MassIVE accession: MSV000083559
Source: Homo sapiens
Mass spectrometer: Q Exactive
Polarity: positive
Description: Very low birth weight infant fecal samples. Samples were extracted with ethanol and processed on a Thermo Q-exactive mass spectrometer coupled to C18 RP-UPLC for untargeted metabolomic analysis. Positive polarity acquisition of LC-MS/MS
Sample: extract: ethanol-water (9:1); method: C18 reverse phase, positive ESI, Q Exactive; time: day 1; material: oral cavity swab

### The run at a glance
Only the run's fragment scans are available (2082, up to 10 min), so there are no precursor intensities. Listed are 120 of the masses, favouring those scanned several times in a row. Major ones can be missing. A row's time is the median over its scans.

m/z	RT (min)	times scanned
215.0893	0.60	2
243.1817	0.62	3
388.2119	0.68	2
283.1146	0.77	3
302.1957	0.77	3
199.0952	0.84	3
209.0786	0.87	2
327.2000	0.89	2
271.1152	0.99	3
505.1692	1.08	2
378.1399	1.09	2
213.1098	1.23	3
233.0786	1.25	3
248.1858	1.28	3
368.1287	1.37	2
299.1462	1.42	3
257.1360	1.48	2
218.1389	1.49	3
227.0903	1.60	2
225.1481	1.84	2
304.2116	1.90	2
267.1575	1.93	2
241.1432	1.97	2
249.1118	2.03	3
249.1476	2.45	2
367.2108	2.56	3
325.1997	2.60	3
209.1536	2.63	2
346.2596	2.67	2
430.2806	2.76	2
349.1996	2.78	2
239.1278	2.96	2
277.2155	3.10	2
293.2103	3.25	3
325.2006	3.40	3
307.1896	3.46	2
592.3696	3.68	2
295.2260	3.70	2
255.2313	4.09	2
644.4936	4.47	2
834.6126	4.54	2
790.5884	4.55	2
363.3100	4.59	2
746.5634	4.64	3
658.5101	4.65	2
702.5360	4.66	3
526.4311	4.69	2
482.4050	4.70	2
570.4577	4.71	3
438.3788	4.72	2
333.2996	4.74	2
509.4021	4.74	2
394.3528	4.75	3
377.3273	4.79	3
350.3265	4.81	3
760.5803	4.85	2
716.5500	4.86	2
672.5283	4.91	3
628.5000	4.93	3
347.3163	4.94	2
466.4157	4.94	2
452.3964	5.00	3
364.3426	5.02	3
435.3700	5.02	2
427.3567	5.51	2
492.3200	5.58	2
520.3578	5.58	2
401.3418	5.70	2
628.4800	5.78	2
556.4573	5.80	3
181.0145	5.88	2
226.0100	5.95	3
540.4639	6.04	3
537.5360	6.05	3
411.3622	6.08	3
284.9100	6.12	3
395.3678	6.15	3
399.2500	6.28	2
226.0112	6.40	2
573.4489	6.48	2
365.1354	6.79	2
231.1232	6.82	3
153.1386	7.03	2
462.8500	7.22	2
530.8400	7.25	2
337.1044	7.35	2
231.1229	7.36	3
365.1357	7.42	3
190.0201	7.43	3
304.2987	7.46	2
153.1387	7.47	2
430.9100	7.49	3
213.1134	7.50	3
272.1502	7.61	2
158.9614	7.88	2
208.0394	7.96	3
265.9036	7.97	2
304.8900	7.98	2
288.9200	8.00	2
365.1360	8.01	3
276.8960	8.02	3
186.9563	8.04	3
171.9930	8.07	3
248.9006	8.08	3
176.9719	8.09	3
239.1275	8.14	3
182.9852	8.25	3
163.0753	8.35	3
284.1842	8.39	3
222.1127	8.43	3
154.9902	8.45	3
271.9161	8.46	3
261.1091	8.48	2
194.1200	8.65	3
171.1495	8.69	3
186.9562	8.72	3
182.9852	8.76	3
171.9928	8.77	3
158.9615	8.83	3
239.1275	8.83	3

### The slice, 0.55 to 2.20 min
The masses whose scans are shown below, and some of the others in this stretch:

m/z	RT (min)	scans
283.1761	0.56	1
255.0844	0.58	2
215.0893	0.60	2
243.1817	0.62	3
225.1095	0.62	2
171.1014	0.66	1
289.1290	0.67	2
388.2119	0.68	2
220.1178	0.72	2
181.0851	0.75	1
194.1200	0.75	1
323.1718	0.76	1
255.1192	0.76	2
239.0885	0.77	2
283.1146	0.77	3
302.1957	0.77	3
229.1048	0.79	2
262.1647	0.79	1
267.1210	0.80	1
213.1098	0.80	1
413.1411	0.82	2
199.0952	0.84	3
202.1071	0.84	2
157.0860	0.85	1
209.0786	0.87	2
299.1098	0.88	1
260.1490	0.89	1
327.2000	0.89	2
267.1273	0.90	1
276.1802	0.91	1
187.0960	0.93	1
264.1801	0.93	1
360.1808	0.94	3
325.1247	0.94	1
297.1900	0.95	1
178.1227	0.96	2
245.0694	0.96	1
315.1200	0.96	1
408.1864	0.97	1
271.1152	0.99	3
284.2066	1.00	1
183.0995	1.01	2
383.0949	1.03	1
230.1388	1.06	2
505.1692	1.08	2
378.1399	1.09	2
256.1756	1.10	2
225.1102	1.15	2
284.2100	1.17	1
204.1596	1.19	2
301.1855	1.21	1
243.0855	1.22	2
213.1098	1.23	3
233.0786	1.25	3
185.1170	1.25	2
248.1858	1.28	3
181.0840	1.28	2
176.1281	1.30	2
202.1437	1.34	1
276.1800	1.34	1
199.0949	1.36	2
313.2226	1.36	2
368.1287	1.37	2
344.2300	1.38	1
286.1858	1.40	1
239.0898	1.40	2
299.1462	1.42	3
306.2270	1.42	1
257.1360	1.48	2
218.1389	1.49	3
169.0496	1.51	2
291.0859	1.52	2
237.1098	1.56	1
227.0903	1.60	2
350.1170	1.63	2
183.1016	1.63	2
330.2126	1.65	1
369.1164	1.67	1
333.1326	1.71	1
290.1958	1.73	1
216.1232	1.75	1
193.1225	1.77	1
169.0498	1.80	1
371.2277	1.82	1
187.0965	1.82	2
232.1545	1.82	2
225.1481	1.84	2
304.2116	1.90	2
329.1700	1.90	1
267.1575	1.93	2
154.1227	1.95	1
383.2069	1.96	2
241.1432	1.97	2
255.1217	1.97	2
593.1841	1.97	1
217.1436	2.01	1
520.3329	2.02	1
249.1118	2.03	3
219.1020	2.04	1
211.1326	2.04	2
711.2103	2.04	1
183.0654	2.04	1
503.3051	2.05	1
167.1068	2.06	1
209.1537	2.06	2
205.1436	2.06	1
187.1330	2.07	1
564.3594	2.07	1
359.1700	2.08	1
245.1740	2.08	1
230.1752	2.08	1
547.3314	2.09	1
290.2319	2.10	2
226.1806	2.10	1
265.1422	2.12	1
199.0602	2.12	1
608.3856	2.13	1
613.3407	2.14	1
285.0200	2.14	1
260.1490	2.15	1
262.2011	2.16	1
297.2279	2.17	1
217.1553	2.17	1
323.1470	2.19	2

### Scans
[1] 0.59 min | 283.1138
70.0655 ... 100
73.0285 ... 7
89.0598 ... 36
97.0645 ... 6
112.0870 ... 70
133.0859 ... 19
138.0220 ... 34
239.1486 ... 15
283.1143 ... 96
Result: Small ions: 89.0598 C4H9O2+, 73.0285 C3H5O2+, 70.0655 C4H8N+. No confident formula. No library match.

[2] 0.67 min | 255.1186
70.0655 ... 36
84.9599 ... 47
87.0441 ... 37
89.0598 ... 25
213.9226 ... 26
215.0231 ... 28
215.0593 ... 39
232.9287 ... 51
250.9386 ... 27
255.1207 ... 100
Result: Small ions: 89.0598 C4H9O2+, 87.0441 C4H7O2+. No confident formula. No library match.

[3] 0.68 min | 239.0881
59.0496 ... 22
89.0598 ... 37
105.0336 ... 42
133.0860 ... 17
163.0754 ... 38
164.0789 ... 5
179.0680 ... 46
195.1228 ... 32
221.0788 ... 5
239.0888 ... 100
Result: Neutral losses: H2O to 221.0788, C2H4O2 to 179.0680. Best ion formula, uncertain: C10H16NaO5+. A better scan would help confirm this. Estimated probability 0.61.

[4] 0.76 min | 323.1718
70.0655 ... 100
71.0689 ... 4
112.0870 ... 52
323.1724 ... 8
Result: Best ion formula, uncertain: C15H23N4O4+. Estimated probability 0.57.

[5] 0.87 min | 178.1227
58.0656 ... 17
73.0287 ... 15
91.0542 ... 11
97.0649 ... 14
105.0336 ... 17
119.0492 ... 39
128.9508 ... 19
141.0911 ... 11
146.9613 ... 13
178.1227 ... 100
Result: Neutral losses: C3H9N to 119.0492. Ion C11H16NO+, likely [M]+ of C11H16NO; structure open. Estimated probability 0.80.
Ranked candidates for C11H16NO [M]+: trimethyl(phenacyl)azanium, C[N+](C)(C)CC(=O)c1ccccc1 (0.50) | something else (0.50)

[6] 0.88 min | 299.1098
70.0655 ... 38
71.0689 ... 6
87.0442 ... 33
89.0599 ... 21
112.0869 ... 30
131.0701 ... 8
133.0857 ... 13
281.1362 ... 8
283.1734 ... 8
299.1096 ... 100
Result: Small ions: 89.0599 C4H9O2+, 87.0442 C4H7O2+, 70.0655 C4H8N+. No confident formula. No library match.

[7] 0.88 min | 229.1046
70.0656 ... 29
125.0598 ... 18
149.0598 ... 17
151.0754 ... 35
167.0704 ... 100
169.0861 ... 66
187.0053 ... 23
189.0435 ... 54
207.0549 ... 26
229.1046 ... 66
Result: Small ions: 70.0656 C4H8N+. No confident formula. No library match.

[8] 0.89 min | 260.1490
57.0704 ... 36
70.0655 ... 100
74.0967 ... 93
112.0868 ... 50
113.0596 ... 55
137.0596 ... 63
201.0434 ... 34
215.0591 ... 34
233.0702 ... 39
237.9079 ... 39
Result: Neutral losses: C8H13NO5 to 57.0704. Ion C12H22NO5+, likely [M+H]+ of C12H21NO5; structure open. A better scan would help confirm this. Estimated probability 0.74.

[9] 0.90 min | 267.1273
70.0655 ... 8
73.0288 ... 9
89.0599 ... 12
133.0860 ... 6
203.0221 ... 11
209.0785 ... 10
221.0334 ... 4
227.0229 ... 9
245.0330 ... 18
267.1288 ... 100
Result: Small ions: 89.0599 C4H9O2+, 73.0288 C3H5O2+, 70.0655 C4H8N+. No confident formula. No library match.

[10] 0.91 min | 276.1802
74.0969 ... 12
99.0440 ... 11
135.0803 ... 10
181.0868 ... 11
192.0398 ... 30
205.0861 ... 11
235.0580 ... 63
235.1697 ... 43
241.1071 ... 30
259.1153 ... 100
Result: Best ion formula, uncertain: C13H26NO5+. A better scan would help confirm this. Some main peaks are unassigned, so the spectrum may be mixed.

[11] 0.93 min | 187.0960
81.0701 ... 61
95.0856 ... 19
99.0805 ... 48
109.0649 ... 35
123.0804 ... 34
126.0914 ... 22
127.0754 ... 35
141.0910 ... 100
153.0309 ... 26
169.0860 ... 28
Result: Neutral losses: H2O to 169.0860, CH2O2 to 141.0910, C2H4O2 to 127.0754, CH2O2 + H2O to 123.0804. The ion is C9H15O4+. A better scan would help confirm this. Estimated probability 0.94.

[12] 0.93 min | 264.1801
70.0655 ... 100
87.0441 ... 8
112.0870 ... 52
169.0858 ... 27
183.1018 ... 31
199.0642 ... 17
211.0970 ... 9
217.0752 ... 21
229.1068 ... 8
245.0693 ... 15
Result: Small ions: 87.0441 C4H7O2+, 70.0655 C4H8N+. No confident formula. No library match.

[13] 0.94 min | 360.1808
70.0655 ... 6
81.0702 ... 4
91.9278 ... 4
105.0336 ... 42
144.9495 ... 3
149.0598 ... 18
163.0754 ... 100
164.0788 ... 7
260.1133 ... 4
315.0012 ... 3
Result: Tentatively Di(propylene glycol) dibenzoate, CC(COCC(C)OC(=O)c1ccccc1)OC(=O)c1ccccc1 (C20H22O5, [M+NH4]+). Estimated probability 0.61. Class: Benzene and substituted derivatives.
Ranked candidates for C20H22O5 [M+NH4]+: Di(propylene glycol) dibenzoate, CC(COCC(C)OC(=O)c1ccccc1)OC(=O)c1ccccc1 (0.61) | 2-(2-benzoyloxypropoxy)propyl benzoate, CC(COC(=O)c1ccccc1)OCC(C)OC(=O)c1ccccc1 (0.14) | 2-(1-benzoyloxypropan-2-yloxy)propyl benzoate, CC(COC(=O)c1ccccc1)OC(C)COC(=O)c1ccccc1 (0.06) | 3-(3-benzoyloxypropoxy)propyl benzoate, O=C(OCCCOCCCOC(=O)c1ccccc1)c1ccccc1 (0.04) | something else (0.15)

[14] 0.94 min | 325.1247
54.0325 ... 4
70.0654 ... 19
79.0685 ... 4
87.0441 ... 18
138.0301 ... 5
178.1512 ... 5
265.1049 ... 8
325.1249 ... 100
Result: Neutral losses: C2H4O2 to 265.1049. Small ions: 87.0441 C4H7O2+, 70.0654 C4H8N+. No confident formula. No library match.

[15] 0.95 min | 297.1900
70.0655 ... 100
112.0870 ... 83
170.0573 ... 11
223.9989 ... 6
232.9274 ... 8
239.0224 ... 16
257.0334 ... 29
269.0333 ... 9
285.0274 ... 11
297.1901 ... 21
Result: Small ions: 70.0655 C4H8N+. No confident formula. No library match.

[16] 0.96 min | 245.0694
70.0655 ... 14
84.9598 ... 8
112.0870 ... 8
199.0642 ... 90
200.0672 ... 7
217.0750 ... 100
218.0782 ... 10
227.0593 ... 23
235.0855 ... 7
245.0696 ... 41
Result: Reads as metal adduct ion. Estimated probability 0.85.

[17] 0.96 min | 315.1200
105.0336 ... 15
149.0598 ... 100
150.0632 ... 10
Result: No confident formula. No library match.

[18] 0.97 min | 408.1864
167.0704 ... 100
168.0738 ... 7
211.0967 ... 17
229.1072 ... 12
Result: Tentatively COc1cc(CC(O)CO)cc(OC)c1OC1OC(CO)C(O)C(O)C1O or a related isomer (C17H26O10, [M+NH4]+). Estimated probability 0.53.

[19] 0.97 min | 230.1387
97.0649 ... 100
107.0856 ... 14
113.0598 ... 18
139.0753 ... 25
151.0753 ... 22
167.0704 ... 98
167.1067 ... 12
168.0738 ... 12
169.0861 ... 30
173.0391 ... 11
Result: Neutral losses: C3H9NO2 to 139.0753. Ion C11H20NO4+, likely [M+NH4]+ of C11H16O4; structure open. Estimated probability 0.86.

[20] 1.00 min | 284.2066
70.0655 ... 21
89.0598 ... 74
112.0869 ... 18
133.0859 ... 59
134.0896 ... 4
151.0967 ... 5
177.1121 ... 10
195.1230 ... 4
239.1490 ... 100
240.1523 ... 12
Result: The ion is C12H30NO6+. Estimated probability 0.98. Class: Organooxygen compounds.

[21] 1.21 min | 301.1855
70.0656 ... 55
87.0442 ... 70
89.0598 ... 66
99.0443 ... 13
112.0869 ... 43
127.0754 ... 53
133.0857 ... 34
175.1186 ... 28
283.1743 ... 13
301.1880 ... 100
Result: Neutral losses: H2O to 283.1743. Small ions: 89.0598 C4H9O2+, 87.0442 C4H7O2+, 70.0656 C4H8N+. No confident formula. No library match.

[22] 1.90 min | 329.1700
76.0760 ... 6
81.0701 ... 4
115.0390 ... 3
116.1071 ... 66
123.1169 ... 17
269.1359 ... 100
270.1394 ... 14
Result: Small ions: 123.1169 C9H15+, 76.0760 C3H10NO+. No confident formula. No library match.

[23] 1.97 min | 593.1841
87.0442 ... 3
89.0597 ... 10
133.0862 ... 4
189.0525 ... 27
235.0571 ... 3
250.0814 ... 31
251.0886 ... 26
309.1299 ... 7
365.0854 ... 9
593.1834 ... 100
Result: Ion C26H34NaO14+, likely [M+Na]+ of C26H34O14; structure open. Estimated probability 0.97. Class: Tannins.
Ranked candidates for C26H34O14 [M+Na]+: COc1cc(C(=O)OCC2OC(Oc3c(OC)cc(CC(O)CO)cc3OC)C(O)C(O)C2O)cc(OC)c1O (in silico) (0.19) | something else (0.81)

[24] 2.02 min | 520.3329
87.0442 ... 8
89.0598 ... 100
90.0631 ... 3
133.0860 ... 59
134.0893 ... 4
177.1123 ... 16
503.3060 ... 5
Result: Level 2: undecaethylene glycol | C22H46O12 | [M+NH4]+ | OCCOCCOCCOCCOCCOCCOCCOCCOCCOCCOCCO. Belongs to Organooxygen compounds.

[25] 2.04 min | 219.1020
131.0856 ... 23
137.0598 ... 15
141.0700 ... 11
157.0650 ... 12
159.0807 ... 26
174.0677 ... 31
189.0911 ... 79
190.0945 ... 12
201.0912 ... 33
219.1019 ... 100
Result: The ion is C13H15O3+. Estimated probability 1.00.

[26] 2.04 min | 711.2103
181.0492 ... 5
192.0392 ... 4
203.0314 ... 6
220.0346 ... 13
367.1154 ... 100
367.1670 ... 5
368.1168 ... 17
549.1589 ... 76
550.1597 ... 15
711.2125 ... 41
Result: Ion C30H40NaO18+, likely [M+Na]+ of C30H40O18; structure open. Estimated probability 0.96.
Ranked candidates for C30H40O18 [M+Na]+: COc1cc(C(=O)OCC2OC(Oc3c(OC)cc(CO)cc3OC)C(O)C(O)C2O)cc(OC)c1OC1OC(CO)C(O)C(O)C1O (in silico) (0.10) | COc1cc(OC2OC(COC(=O)c3cc(OC)c(OC4OC(CO)C(O)C(O)C4O)c(OC)c3)C(O)C(O)C2O)cc(OC)c1OC (in silico) (0.06) | something else (0.84)

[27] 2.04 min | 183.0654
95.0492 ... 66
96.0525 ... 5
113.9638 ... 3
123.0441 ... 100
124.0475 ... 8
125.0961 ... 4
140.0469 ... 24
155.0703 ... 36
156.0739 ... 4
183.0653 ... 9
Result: Ion C9H11O4+, likely [M+H]+ of C9H10O4; structure open. Estimated probability 0.97.
Ranked candidates for C9H10O4 [M+H]+: Syringaldehyde, COc1cc(C=O)cc(OC)c1O (0.29) | 5-hydroxy-2,4-dimethoxybenzaldehyde, COc1cc(OC)c(C=O)cc1O (0.03) | 4-hydroxy-2,5-dimethoxybenzaldehyde, COc1cc(C=O)c(OC)cc1O (0.03) | something else (0.65)

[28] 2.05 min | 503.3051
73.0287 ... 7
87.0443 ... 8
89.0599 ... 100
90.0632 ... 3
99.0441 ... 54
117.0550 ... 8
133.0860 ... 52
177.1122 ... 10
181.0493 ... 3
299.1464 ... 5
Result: Comes out with scan 24, and together they fit one molecule, C22H46O12, as [M+NH4]+ there and [M+H]+ here. C22H46O12, [M+H]+: undecaethylene glycol or an isomer (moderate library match). OCCOCCOCCOCCOCCOCCOCCOCCOCCOCCOCCO. (Organic oxygen compounds > Organooxygen compounds)

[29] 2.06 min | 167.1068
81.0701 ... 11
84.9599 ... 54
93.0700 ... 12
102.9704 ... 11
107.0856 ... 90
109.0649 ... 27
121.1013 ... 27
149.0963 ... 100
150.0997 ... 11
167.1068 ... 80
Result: The ion is C10H15O2+. Estimated probability 1.00.

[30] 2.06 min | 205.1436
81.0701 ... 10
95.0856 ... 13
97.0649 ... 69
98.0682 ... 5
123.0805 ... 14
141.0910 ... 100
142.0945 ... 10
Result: Ion C10H21O4+, likely [M+H]+ of C10H20O4; structure open. Estimated probability 0.99.

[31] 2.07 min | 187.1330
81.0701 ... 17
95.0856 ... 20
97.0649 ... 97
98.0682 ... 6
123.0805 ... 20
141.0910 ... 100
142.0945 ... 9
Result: Comes out with scan 30, and together they fit one molecule, C10H20O4, as [M+H]+ there and [M+H-H2O]+ here. So this ion is probably C10H19O3+.
Ranked candidates for C10H18O3 [M+H]+: ethyl 3-(oxan-3-yl)propanoate, CCOC(=O)CCC1CCCOC1 (0.09) | ethyl 2-(2-methyloxan-4-yl)acetate, CCOC(=O)CC1CCOC(C)C1 (0.04) | something else (0.87)

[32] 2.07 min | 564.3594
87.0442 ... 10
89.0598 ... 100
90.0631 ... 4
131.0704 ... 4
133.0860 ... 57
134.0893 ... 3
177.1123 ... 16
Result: [M+NH4]+, C24H50O13, OCCOCCOCCOCCOCCOCCOCCOCCOCCOCCOCCOCCO, dodecaethylene glycol [level 2]

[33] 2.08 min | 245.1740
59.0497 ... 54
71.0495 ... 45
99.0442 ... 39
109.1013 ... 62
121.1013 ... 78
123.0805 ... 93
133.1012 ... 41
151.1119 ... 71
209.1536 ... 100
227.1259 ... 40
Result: Ion C13H25O4+, likely [M+H]+ of C13H24O4; structure open. Estimated probability 0.92.

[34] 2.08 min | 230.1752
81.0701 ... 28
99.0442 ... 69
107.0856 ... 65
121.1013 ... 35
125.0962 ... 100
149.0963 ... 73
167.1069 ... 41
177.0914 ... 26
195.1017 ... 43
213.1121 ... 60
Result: The ion is C12H24NO3+. Estimated probability 1.00.

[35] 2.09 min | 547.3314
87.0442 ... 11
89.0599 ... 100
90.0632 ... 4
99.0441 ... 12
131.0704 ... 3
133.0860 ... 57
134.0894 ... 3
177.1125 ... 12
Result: Appears at about the same time as scan 32, and together they fit one molecule, C24H50O13, as [M+NH4]+ there and [M+H]+ here. Likely dodecaethylene glycol, OCCOCCOCCOCCOCCOCCOCCOCCOCCOCCOCCOCCO (C24H50O13, [M+H]+). Estimated probability 0.83. Class: Organooxygen compounds.
Ranked candidates for C24H50O13 [M+H]+: dodecaethylene glycol, OCCOCCOCCOCCOCCOCCOCCOCCOCCOCCOCCOCCO (0.83) | something else (0.17)

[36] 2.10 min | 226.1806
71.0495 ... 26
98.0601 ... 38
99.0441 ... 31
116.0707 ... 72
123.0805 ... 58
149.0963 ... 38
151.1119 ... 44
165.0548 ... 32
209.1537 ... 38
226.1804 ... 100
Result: The ion is C13H24NO2+. Estimated probability 0.96.

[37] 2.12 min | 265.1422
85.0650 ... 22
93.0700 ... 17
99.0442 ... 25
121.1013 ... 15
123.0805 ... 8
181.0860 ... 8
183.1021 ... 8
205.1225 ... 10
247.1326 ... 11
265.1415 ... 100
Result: The ion is C15H21O4+. Estimated probability 1.00.

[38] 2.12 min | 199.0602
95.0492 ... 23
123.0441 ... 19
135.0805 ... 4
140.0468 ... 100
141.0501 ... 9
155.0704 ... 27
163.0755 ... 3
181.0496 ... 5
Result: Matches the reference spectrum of Syringic acid. Formula C9H10O5, ion [M+H]+, structure COc1cc(C(=O)O)cc(OC)c1O.

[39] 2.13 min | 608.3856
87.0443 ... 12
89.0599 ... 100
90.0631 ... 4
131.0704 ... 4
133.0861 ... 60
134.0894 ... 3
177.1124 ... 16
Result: Tentative: HO-PEG13-OH (C26H54O14, [M+NH4]+), OCCOCCOCCOCCOCCOCCOCCOCCOCCOCCOCCOCCOCCO, or a close isomer.

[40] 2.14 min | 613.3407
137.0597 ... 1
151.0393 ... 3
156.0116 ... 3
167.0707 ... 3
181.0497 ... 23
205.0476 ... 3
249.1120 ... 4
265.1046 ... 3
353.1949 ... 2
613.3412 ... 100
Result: Appears at about the same time as scan 39, and together they fit one molecule, C26H54O14, as [M+NH4]+ there and [M+Na]+ here. Best structure, with high confidence: HO-PEG13-OH, OCCOCCOCCOCCOCCOCCOCCOCCOCCOCCOCCOCCOCCO (C26H54O14, [M+Na]+). Estimated probability 0.91. Class: Organooxygen compounds. Another ion of the same compound would help confirm this.

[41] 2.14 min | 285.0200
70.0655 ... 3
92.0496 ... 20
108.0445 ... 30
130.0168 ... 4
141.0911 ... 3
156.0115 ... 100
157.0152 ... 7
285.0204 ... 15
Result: [M+H]+, C10H9ClN4O2S, Nc1ccc(S(=O)(=O)Nc2ccc(Cl)nn2)cc1, Sulfachloropyridazine [level 2] The spectrum does not separate it from Sulfaclozine (Nc1ccc(S(=O)(=O)Nc2cncc(Cl)n2)cc1).

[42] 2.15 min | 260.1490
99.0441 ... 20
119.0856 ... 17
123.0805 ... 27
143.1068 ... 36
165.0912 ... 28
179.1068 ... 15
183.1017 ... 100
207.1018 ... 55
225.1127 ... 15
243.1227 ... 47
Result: Ion C12H22NO5+, likely [M+NH4]+ of C12H18O5; structure open. Estimated probability 0.99.

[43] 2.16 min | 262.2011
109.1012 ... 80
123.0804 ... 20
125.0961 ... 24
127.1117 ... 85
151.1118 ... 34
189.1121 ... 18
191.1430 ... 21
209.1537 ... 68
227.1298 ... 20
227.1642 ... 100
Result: Appears at about the same time as scan 33, and together they fit one molecule, C13H24O4, as [M+H]+ there and [M+NH4]+ here. The ion is then C13H28NO4+.
Ranked candidates for C13H24O4 [M+NH4]+: CC(=O)CCC(O)C1(C)CCC(C(C)(C)O)O1 (0.11) | something else (0.89)

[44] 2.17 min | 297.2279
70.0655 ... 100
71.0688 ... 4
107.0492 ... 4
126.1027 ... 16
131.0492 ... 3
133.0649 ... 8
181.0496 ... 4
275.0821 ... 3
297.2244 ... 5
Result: Small ions: 70.0655 C4H8N+. Candidate ion formulas, none certain: C15H29N4O2+, score 0.12. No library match.

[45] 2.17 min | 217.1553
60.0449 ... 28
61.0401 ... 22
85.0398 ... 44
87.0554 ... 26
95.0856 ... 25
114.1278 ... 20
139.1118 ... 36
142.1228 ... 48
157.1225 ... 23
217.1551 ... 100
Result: Ion C10H21N2O3+, likely [M+H]+ of C10H20N2O3; structure open. Estimated probability 0.86.

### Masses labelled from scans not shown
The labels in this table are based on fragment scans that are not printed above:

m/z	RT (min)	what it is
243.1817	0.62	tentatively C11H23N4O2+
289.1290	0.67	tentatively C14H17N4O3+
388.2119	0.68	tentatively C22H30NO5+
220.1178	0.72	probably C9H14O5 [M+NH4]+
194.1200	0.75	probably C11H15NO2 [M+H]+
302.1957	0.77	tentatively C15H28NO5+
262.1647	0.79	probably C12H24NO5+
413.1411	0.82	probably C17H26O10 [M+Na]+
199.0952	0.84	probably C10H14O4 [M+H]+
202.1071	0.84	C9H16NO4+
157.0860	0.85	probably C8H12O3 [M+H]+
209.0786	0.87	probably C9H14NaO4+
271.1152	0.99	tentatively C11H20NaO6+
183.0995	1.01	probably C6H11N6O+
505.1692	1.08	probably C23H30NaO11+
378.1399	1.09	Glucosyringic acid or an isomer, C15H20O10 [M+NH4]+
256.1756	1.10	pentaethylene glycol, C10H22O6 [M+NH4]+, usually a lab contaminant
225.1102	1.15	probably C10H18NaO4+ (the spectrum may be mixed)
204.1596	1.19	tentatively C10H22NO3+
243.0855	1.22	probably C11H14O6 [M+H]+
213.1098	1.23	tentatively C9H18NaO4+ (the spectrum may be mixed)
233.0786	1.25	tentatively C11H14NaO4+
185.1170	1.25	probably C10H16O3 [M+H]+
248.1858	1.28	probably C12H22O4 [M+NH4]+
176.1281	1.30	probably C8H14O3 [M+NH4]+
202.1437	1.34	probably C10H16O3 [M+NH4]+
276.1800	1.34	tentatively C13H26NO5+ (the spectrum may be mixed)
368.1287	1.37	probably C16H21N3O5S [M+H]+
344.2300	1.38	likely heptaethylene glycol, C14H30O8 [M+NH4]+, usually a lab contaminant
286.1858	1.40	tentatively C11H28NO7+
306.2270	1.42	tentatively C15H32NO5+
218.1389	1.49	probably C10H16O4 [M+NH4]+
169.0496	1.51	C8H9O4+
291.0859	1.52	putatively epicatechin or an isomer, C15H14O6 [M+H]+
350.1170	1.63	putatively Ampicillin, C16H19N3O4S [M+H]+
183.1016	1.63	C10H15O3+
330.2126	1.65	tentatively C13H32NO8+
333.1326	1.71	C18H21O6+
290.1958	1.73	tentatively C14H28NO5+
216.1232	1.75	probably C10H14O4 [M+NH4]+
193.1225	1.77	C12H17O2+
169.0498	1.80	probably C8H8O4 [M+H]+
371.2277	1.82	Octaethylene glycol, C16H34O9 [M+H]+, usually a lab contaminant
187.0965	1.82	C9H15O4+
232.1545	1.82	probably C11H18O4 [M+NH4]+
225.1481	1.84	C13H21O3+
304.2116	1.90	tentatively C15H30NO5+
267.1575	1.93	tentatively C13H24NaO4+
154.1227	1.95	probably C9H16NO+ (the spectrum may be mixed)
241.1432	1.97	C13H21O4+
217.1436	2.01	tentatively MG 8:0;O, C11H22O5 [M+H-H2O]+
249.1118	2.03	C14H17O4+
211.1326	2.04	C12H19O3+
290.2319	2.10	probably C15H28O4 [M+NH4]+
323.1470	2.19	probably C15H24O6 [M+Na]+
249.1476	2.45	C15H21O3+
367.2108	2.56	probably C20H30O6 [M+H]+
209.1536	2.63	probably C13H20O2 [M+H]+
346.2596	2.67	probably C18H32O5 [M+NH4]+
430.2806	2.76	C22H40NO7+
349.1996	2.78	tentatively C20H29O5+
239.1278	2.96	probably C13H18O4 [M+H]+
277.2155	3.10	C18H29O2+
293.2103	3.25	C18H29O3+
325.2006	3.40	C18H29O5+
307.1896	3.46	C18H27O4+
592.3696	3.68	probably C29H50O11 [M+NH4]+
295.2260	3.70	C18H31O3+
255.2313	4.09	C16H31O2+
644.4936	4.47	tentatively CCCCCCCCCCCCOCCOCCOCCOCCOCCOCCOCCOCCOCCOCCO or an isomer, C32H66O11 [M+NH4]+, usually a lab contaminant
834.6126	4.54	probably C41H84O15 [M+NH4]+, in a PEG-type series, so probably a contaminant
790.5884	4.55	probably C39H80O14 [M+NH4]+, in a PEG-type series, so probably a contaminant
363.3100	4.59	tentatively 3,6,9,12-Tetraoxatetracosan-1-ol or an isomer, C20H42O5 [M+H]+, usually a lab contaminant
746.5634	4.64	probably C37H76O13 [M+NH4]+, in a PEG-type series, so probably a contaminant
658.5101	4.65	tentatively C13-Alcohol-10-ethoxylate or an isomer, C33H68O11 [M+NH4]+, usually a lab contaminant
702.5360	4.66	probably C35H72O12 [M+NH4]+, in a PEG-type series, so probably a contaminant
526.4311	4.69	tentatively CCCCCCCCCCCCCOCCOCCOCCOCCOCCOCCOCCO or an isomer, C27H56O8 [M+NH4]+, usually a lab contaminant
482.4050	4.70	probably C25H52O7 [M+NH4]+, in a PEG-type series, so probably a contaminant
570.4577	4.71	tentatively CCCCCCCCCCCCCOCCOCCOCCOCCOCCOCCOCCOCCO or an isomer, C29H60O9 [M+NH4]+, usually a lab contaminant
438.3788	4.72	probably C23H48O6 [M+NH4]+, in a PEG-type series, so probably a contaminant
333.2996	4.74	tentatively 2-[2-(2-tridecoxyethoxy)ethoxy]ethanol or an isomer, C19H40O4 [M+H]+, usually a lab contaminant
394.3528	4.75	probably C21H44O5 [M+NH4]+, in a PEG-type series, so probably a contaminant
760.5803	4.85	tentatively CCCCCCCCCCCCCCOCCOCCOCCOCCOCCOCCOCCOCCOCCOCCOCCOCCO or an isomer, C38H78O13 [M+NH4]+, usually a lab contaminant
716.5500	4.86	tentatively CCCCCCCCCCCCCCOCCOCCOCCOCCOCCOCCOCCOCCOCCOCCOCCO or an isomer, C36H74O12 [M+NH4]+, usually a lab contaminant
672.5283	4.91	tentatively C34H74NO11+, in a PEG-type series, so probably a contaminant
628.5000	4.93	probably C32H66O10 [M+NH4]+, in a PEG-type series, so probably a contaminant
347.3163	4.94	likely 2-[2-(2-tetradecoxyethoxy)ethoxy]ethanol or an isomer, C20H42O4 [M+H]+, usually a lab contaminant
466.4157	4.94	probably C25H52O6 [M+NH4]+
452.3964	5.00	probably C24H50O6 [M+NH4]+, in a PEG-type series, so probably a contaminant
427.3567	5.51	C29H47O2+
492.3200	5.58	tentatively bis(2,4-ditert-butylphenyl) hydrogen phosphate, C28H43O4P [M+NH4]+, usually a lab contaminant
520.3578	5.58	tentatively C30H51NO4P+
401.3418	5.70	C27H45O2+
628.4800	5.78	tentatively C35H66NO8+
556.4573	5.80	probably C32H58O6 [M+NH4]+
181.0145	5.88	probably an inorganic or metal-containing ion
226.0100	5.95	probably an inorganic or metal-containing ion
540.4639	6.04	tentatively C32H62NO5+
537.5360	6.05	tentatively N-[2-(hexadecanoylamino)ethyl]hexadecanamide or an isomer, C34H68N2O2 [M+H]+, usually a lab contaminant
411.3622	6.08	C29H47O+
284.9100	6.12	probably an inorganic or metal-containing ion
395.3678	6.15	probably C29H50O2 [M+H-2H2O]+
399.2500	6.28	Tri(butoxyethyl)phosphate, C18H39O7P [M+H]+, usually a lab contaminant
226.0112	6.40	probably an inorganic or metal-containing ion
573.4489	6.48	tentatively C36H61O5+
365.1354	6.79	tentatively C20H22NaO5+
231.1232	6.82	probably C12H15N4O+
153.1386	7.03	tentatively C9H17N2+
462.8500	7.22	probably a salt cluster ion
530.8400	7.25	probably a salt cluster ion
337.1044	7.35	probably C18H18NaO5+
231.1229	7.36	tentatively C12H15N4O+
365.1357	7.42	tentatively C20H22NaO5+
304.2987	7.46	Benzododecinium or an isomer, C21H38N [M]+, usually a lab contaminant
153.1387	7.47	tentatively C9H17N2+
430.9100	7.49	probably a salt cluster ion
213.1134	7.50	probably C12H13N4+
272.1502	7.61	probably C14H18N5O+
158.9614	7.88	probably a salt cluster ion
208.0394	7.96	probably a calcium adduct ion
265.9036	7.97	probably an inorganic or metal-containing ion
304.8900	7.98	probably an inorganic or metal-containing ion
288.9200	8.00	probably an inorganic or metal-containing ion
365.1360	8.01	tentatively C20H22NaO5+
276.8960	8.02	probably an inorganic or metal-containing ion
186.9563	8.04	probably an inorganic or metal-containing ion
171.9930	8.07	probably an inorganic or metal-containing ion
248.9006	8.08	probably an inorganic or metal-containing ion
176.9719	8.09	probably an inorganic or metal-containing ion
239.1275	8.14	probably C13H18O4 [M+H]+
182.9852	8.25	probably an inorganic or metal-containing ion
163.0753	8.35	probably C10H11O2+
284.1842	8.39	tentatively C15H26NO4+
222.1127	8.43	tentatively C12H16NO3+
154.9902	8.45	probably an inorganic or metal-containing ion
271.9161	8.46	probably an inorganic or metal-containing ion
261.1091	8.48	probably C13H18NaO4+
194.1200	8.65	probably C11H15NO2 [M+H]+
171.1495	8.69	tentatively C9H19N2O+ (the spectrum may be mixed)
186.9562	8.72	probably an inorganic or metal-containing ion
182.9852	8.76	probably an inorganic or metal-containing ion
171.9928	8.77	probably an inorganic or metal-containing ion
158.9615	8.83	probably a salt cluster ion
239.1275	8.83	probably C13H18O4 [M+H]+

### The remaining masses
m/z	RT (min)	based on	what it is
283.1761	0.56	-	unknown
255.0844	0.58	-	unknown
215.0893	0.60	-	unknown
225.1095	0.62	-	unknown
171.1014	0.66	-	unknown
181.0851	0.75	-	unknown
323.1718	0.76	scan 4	tentatively C15H23N4O4+
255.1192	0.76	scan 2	unknown
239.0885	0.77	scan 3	tentatively C10H16NaO5+
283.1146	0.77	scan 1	unknown
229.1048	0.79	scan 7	unknown
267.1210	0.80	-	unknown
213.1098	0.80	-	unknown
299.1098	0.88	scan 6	unknown
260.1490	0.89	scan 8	probably C12H21NO5 [M+H]+
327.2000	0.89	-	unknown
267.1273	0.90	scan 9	unknown
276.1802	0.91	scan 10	tentatively C13H26NO5+ (the spectrum may be mixed)
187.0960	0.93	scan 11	probably C9H15O4+
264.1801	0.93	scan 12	unknown
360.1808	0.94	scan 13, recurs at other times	tentatively Di(propylene glycol) dibenzoate, C20H22O5 [M+NH4]+, usually a lab contaminant (perhaps background, or a peak's tail)
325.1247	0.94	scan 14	unknown
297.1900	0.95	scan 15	unknown
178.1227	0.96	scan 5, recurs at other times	probably C11H16NO [M]+ (perhaps background, or a peak's tail)
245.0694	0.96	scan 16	probably a metal adduct ion
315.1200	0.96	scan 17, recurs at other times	unknown (perhaps background, or a peak's tail)
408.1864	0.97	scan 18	tentatively COc1cc(CC(O)CO)cc(OC)c1OC1OC(CO)C(O)C(O)C1O or an isomer, C17H26O10 [M+NH4]+
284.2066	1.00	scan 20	C12H30NO6+
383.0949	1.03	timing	probably [M+Na]+ of the molecule that gives 378.1399 (Glucosyringic acid or an isomer)
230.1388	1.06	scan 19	probably C11H16O4 [M+NH4]+
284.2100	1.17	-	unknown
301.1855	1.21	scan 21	unknown
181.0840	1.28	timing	probably [M+Na]+ of the molecule that gives 176.1281 (C8H14O3)
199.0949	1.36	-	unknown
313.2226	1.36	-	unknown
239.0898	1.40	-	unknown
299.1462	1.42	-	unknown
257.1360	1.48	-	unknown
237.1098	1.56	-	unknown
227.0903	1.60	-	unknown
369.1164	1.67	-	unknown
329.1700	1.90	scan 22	unknown
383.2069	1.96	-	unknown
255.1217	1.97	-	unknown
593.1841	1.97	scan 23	probably C26H34O14 [M+Na]+
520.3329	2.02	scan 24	putatively undecaethylene glycol, C22H46O12 [M+NH4]+, usually a lab contaminant
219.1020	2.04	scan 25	C13H15O3+
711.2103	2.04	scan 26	probably C30H40O18 [M+Na]+
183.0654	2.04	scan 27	probably C9H10O4 [M+H]+
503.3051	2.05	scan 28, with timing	probably [M+H]+ of the molecule that gives 520.3329 (putatively undecaethylene glycol), usually a lab contaminant
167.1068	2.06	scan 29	C10H15O2+
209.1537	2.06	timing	probably [M+H-2H2O]+ of the molecule that gives 245.1740 (C13H24O4)
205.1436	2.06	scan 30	probably C10H20O4 [M+H]+
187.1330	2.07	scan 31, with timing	probably [M+H-H2O]+ of the molecule that gives 205.1436 (C10H20O4)
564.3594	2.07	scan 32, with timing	probably [M+NH4]+ of the molecule that gives 547.3314 (likely dodecaethylene glycol), usually a lab contaminant
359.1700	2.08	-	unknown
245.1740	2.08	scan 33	probably C13H24O4 [M+H]+
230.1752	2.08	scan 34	C12H24NO3+
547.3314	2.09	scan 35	likely dodecaethylene glycol, C24H50O13 [M+H]+, usually a lab contaminant
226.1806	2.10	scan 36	C13H24NO2+
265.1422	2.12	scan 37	C15H21O4+
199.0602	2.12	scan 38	putatively Syringic acid, C9H10O5 [M+H]+
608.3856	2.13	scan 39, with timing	probably [M+NH4]+ of the molecule that gives 613.3407 (likely HO-PEG13-OH), usually a lab contaminant
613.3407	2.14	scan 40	likely HO-PEG13-OH, C26H54O14 [M+Na]+, usually a lab contaminant
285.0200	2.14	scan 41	putatively Sulfachloropyridazine or an isomer, C10H9ClN4O2S [M+H]+, often an added standard
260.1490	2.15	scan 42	probably C12H18O5 [M+NH4]+
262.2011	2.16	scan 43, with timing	probably [M+NH4]+ of the molecule that gives 245.1740 (C13H24O4)
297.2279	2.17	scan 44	unknown
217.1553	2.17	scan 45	probably C10H20N2O3 [M+H]+
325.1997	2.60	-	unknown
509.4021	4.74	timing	probably [M+H]+ of the molecule that gives 526.4311 (tentatively CCCCCCCCCCCCCOCCOCCOCCOCCOCCOCCOCCO or an isomer), usually a lab contaminant
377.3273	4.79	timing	probably [M+H]+ of the molecule that gives 394.3528 (C21H44O5), in a PEG-type series, so probably a contaminant
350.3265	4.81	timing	probably [M+NH4]+ of the molecule that gives 333.2996 (tentatively 2-[2-(2-tridecoxyethoxy)ethoxy]ethanol or an isomer), usually a lab contaminant
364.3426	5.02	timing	probably [M+NH4]+ of the molecule that gives 347.3163 (likely 2-[2-(2-tetradecoxyethoxy)ethoxy]ethanol or an isomer), usually a lab contaminant
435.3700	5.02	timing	probably [M+H]+ of the molecule that gives 452.3964 (C24H50O6), in a PEG-type series, so probably a contaminant
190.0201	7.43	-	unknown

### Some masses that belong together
- At 1.09 min, 2 masses probably come from one molecule, Glucosyringic acid or an isomer (C15H20O10): 378.1399 [M+NH4]+ and 383.0949 [M+Na]+.
- At 1.30 min, 2 masses probably come from one molecule, C8H14O3: 176.1281 [M+NH4]+ and 181.0840 [M+Na]+.
- At 2.02 min, 2 masses probably come from one molecule, putatively undecaethylene glycol (C22H46O12), usually a lab contaminant: 520.3329 [M+NH4]+ and 503.3051 [M+H]+.
- At 2.06 min, 2 masses probably come from one molecule, C10H20O4: 205.1436 [M+H]+ and 187.1330 [M+H-H2O]+.
- At 2.08 min, 3 masses probably come from one molecule, C13H24O4: 245.1740 [M+H]+, 262.2011 [M+NH4]+ and 209.1537 [M+H-2H2O]+.
- At 2.09 min, 2 masses probably come from one molecule, likely dodecaethylene glycol (C24H50O13), usually a lab contaminant: 547.3314 [M+H]+ and 564.3594 [M+NH4]+.
- At 2.14 min, 2 masses probably come from one molecule, likely HO-PEG13-OH (C26H54O14), usually a lab contaminant: 613.3407 [M+Na]+ and 608.3856 [M+NH4]+.
- At 4.69 min, 2 masses probably come from one molecule, tentatively CCCCCCCCCCCCCOCCOCCOCCOCCOCCOCCOCCO or an isomer (C27H56O8), usually a lab contaminant: 526.4311 [M+NH4]+ and 509.4021 [M+H]+.
- At 4.74 min, 2 masses probably come from one molecule, tentatively 2-[2-(2-tridecoxyethoxy)ethoxy]ethanol or an isomer (C19H40O4), usually a lab contaminant: 333.2996 [M+H]+ and 350.3265 [M+NH4]+.
- At 4.75 min, 2 masses probably come from one molecule, C21H44O5, in a PEG-type series, so probably a contaminant: 394.3528 [M+NH4]+ and 377.3273 [M+H]+.
- At 4.94 min, 2 masses probably come from one molecule, likely 2-[2-(2-tetradecoxyethoxy)ethoxy]ethanol or an isomer (C20H42O4), usually a lab contaminant: 347.3163 [M+H]+ and 364.3426 [M+NH4]+.
- At 5.00 min, 2 masses probably come from one molecule, C24H50O6, in a PEG-type series, so probably a contaminant: 452.3964 [M+NH4]+ and 435.3700 [M+H]+.